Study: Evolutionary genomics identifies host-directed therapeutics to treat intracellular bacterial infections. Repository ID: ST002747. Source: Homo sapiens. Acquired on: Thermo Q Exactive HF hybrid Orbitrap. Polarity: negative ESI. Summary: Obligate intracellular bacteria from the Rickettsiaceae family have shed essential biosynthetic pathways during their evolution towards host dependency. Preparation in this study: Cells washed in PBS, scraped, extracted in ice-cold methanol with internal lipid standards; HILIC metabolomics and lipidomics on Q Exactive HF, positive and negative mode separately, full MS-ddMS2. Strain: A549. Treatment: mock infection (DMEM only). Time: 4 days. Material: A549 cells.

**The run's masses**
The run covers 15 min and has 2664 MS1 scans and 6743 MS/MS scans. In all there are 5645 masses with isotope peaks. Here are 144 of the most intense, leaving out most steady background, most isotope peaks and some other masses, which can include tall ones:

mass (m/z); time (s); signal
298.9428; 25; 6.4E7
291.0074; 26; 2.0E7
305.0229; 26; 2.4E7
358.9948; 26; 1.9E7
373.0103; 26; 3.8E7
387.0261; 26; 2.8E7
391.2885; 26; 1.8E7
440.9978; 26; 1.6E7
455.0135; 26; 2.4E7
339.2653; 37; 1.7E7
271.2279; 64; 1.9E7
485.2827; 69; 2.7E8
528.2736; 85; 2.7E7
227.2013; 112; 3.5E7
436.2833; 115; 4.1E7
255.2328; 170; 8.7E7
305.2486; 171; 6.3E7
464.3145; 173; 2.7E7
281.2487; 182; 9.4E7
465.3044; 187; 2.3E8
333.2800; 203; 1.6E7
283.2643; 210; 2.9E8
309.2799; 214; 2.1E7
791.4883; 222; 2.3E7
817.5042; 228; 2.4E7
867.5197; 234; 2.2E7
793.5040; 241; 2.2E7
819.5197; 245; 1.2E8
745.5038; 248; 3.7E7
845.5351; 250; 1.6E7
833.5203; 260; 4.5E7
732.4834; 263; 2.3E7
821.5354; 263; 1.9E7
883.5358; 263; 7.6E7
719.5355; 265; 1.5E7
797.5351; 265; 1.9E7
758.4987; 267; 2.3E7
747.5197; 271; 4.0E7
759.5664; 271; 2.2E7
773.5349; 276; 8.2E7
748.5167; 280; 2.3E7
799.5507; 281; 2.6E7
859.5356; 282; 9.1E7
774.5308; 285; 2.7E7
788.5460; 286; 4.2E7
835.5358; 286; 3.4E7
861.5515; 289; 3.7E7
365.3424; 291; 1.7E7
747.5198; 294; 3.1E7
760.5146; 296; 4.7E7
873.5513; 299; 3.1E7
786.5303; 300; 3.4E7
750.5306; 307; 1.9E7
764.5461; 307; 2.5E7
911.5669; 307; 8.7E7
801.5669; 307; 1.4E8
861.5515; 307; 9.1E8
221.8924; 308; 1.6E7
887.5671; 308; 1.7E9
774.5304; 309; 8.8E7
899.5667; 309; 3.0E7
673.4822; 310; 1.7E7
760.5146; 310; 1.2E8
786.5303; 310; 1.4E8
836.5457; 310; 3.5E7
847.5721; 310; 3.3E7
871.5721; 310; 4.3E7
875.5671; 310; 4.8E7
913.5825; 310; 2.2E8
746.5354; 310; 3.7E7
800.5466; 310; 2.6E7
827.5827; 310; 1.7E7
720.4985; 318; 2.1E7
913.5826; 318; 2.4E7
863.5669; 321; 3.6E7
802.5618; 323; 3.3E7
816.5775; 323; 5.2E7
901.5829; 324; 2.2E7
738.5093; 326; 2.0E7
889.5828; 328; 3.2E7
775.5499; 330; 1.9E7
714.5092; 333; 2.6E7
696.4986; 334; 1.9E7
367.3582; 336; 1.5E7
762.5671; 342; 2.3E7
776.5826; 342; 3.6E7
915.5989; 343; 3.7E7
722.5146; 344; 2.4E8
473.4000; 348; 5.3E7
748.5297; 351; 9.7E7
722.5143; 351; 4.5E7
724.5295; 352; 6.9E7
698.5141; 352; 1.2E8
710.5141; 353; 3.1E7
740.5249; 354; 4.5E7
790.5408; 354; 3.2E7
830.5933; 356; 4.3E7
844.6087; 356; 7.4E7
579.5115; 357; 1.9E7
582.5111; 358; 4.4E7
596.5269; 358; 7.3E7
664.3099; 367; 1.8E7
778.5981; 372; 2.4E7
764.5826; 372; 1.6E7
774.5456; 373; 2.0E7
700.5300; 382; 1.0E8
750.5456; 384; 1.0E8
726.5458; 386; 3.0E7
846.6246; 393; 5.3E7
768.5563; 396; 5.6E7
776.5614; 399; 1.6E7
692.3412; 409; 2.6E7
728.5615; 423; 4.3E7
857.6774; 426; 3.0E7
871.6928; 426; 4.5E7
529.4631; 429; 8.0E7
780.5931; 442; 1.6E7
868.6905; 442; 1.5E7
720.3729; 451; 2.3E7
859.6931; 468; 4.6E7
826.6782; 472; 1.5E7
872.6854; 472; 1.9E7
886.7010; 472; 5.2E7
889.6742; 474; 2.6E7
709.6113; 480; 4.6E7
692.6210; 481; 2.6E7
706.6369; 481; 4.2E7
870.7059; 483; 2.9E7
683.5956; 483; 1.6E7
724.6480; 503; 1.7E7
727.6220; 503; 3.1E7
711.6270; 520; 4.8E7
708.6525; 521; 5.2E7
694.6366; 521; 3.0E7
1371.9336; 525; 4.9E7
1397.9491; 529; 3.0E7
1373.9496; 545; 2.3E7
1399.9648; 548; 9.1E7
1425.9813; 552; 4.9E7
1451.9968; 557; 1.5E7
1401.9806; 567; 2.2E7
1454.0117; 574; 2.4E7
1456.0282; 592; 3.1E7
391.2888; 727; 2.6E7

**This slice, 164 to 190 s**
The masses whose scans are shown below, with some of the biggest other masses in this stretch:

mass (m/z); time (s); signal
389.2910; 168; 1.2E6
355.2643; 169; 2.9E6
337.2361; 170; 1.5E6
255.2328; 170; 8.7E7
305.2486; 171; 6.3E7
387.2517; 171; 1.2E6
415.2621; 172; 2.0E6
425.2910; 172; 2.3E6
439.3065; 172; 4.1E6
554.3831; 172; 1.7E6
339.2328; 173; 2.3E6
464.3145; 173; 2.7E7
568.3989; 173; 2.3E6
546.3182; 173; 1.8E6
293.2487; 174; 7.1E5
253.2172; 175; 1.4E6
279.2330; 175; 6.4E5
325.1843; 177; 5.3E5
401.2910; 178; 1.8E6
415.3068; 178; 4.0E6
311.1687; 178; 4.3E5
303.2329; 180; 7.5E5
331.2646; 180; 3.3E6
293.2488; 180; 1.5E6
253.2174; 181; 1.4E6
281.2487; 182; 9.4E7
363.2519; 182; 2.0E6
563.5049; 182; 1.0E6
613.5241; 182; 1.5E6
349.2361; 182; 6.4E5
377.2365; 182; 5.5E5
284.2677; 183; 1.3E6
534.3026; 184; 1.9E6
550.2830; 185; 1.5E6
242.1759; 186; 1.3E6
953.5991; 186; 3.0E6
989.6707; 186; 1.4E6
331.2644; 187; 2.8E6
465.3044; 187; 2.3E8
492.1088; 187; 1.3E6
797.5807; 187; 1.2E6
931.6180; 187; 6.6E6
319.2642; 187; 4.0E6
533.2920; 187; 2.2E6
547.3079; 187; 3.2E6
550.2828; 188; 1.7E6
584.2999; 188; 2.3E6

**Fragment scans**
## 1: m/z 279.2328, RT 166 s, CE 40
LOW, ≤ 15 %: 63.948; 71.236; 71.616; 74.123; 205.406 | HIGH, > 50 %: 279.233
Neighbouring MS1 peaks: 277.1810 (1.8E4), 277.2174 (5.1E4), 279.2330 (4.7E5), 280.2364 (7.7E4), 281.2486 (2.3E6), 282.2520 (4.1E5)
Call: Tentative composition C18H31O2-. A better scan would help confirm this.

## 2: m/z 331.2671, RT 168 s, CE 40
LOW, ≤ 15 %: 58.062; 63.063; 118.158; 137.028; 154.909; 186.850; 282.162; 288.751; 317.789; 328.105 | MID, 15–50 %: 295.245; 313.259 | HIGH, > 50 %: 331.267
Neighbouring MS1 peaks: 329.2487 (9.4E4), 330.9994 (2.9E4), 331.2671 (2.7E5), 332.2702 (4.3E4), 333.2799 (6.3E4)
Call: Tentative composition C19H39O2S-. A better scan would help confirm this.

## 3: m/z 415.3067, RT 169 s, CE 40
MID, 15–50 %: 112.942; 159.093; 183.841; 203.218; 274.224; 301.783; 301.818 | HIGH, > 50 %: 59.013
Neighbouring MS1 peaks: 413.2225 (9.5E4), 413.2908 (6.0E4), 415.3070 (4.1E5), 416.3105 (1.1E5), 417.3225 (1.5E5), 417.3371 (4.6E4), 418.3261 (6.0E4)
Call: Tentative composition C23H43O6-. A better scan would help confirm this. Much of the strong signal is not assigned to this ion.

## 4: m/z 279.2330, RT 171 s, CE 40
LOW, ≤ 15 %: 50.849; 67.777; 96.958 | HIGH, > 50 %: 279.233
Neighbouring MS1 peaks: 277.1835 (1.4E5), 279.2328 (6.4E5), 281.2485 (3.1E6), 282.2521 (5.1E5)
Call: Tentative composition C18H31O2-. A better scan would help confirm this.

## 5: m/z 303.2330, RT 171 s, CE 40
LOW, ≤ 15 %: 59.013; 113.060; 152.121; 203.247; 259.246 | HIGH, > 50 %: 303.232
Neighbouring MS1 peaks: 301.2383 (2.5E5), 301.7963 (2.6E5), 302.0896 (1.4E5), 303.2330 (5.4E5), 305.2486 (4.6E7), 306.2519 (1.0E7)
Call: Ion formula C20H31O2-; adduct and structure open. A better scan would help confirm this.

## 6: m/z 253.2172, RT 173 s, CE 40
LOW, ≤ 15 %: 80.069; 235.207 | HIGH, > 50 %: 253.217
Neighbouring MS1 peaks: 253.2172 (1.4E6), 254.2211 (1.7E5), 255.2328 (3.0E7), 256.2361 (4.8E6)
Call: Tentative composition C16H29O2-. A better scan would help confirm this.
Peak assignments: 235.207 = C16H27O- (loss of H2O) | 253.217 = C16H29O2- precursor

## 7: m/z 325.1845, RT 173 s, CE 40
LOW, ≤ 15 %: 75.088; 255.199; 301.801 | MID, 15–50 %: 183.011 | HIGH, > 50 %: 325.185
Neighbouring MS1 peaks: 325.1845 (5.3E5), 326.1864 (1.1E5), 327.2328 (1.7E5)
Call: [M-H]- of C18H30O3S; a weak lead is Dodecylbenzenesulfonic acid, CCCCCCCCCCCCc1ccc(S(=O)(=O)O)cc1 or something close to it. A better scan would help confirm this.
Peak assignments: 183.011 = C8H7O3S- | 325.185 = C18H29O3S- precursor
Chance of each structure for C18H30O3S [M-H]-: Dodecylbenzenesulfonic acid, CCCCCCCCCCCCc1ccc(S(=O)(=O)O)cc1, p=38% | 4-dodecan-3-ylbenzenesulfonic acid, CCCCCCCCCC(CC)c1ccc(S(=O)(=O)O)cc1, p=11% | 2-dodecylbenzenesulfonic acid, CCCCCCCCCCCCc1ccccc1S(=O)(=O)O, p=4% | something else, p=47%

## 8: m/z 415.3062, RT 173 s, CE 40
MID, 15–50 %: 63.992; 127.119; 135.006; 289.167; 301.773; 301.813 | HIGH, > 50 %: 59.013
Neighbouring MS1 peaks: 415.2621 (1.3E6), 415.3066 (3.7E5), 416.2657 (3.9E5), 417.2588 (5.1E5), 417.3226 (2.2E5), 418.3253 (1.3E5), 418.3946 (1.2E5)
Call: Tentative composition C23H43O6-. A better scan would help confirm this. Much of the strong signal is not assigned to this ion. The spectrum may be mixed.

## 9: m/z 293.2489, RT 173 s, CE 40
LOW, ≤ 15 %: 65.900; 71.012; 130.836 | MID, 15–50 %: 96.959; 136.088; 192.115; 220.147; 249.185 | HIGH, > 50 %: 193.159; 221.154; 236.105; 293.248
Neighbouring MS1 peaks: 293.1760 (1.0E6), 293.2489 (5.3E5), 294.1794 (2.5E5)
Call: Tentative composition C19H33O2-. The spectrum may be mixed.
Peak assignments: 136.088 = C9H12O-• | 193.159 = C13H21O- | 221.154 = C14H21O2- (loss of C5H12) | 249.185 = C16H25O2- (loss of C3H8) | 293.248 = C19H33O2- precursor

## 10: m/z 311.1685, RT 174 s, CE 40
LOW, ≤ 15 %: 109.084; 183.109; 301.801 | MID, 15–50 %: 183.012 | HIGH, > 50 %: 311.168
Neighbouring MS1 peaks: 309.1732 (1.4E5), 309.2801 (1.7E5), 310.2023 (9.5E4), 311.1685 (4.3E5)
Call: Likely formula C17H28O3S ([M-H]-, ion C17H27O3S-). Class: Benzene and substituted derivatives. A better scan would help confirm this.
Peak assignments: 183.012 = C8H7O3S- | 311.168 = C17H27O3S- precursor
Chance of each structure for C17H28O3S [M-H]-: 4-undecan-3-ylbenzenesulfonic acid, CCCCCCCCC(CC)c1ccc(S(=O)(=O)O)cc1, p=12% | 4-undecan-6-ylbenzenesulfonic acid, CCCCCC(CCCCC)c1ccc(S(=O)(=O)O)cc1, p=10% | C11-LAS, CCCCCCC(CCCC)c1ccc(S(=O)(=O)O)cc1, p=6% | 4-undecan-2-ylbenzenesulfonic acid, CCCCCCCCCC(C)c1ccc(S(=O)(=O)O)cc1, p=6% | something else, p=66%

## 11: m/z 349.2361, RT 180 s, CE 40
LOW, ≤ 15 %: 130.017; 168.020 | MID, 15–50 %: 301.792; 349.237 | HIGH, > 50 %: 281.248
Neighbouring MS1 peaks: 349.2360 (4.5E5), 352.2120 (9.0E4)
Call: Tentative composition C19H34NaO4-. Another ion of the same compound would help confirm this.
Peak assignments: 281.248 = C18H33O2- (loss of CHNaO2) | 349.237 = C19H34NaO4- precursor

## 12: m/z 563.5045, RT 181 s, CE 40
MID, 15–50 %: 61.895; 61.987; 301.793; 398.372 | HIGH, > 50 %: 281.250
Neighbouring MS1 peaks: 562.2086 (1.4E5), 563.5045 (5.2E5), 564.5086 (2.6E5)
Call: Ion formula C36H67O4-; adduct and structure open. A better scan would help confirm this.

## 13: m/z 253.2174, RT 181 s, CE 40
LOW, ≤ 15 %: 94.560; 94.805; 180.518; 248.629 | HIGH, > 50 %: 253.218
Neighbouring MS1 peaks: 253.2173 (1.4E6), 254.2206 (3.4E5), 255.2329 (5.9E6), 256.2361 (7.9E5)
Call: Tentative composition C16H29O2-. A better scan would help confirm this.

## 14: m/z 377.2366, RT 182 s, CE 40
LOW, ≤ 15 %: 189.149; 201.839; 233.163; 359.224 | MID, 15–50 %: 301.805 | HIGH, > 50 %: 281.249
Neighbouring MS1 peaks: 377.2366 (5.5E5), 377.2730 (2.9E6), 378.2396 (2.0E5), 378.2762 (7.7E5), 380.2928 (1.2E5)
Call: Ranked ion formulas (unconfirmed): C21H34N2O2P- 0.11. The spectrum may be mixed.

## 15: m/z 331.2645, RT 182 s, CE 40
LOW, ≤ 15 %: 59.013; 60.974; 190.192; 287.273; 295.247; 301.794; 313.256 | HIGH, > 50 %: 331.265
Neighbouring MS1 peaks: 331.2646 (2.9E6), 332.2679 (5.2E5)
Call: Tentative composition C22H35O2-.

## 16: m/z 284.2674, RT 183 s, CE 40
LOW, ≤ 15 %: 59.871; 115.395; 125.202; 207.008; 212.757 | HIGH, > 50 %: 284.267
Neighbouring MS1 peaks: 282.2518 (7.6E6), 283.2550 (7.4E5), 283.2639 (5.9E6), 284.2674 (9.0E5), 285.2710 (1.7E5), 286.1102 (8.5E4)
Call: Tentative composition C18H35O2-. The selected precursor is its M+1 isotope peak.

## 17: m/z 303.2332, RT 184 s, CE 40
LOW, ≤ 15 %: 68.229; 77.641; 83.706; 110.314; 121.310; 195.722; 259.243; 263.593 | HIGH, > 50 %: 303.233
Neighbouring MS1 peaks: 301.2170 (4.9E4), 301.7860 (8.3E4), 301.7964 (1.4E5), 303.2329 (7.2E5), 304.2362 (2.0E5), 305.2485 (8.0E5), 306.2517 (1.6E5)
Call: Ion formula C20H31O2-; adduct and structure open. A better scan would help confirm this.

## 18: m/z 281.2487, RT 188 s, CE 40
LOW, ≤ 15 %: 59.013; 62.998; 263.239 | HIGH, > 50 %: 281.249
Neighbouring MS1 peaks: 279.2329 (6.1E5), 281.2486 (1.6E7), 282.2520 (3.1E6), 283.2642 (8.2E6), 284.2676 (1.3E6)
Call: Ion formula C18H33O2-; adduct and structure open. May be an in-source fragment.

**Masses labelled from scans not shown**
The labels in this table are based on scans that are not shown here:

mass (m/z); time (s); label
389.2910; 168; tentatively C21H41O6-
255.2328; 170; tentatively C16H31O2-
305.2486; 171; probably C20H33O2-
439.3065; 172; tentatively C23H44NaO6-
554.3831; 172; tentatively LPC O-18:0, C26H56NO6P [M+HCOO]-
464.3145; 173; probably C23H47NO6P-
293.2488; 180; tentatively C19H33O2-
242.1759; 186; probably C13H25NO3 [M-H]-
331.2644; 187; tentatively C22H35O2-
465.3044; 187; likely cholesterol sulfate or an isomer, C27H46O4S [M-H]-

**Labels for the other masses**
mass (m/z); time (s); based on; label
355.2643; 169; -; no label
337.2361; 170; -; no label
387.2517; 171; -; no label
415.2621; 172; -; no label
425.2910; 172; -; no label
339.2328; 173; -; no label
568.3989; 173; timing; probably [M+CH3COO]- of the molecule that gives 554.3831 (tentatively LPC O-18:0)
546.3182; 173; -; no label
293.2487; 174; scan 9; tentatively C19H33O2- (the spectrum may be mixed)
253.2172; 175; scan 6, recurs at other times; tentatively C16H29O2- (perhaps background, or a peak's tail)
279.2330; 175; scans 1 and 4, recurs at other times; tentatively C18H31O2- (perhaps background, or a peak's tail)
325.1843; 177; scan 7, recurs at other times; tentatively Dodecylbenzenesulfonic acid or an isomer, C18H30O3S [M-H]-, usually a lab contaminant (perhaps background, or a peak's tail)
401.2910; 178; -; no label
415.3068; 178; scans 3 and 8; tentatively C23H43O6- (the spectrum may be mixed)
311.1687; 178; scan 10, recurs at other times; probably C17H28O3S [M-H]- (perhaps background, or a peak's tail)
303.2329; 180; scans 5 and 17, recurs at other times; probably C20H31O2- (perhaps background, or a peak's tail)
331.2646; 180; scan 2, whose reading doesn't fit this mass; no label
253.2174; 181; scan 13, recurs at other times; tentatively C16H29O2- (perhaps background, or a peak's tail)
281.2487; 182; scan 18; probably C18H33O2-, which with 349.2361, 363.2519 and 563.5049 fits [M-H]- of C18H34O2
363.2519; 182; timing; probably [M-H+CH3COONa]- of the molecule that gives 281.2487 (C18H34O2)
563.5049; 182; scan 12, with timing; probably [2M-H]- of the molecule that gives 281.2487 (C18H34O2)
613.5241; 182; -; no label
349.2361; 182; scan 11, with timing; probably [M-H+HCOONa]- of the molecule that gives 281.2487 (C18H34O2)
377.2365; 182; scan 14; no label
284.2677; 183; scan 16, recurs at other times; perhaps an isotope peak of C18H35O2- (perhaps background, or a peak's tail)
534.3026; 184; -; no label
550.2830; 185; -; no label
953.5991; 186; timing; probably [2M+Na-2H]- of the molecule that gives 465.3044 (likely cholesterol sulfate or an isomer)
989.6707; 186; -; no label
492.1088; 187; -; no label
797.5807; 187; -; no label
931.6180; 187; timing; probably [2M-H]- of the molecule that gives 465.3044 (likely cholesterol sulfate or an isomer)
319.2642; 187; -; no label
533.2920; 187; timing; probably [M-H+HCOONa]- of the molecule that gives 465.3044 (likely cholesterol sulfate or an isomer)
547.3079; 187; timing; probably [M-H+CH3COONa]- of the molecule that gives 465.3044 (likely cholesterol sulfate or an isomer)
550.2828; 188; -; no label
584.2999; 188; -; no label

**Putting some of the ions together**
- At 172 s, 2 masses probably come from one molecule, tentatively LPC O-18:0 (C26H56NO6P): 554.3831 [M+HCOO]- and 568.3989 [M+CH3COO]-.
- At 182 s, 4 masses probably come from one molecule, C18H34O2: 281.2487 [M-H]-, 349.2361 [M-H+HCOONa]-, 363.2519 [M-H+CH3COONa]- and 563.5049 [2M-H]-.
- At 187 s, 5 masses probably come from one molecule, likely cholesterol sulfate or an isomer (C27H46O4S): 465.3044 [M-H]-, 533.2920 [M-H+HCOONa]-, 547.3079 [M-H+CH3COONa]-, 931.6180 [2M-H]- and 953.5991 [2M+Na-2H]-.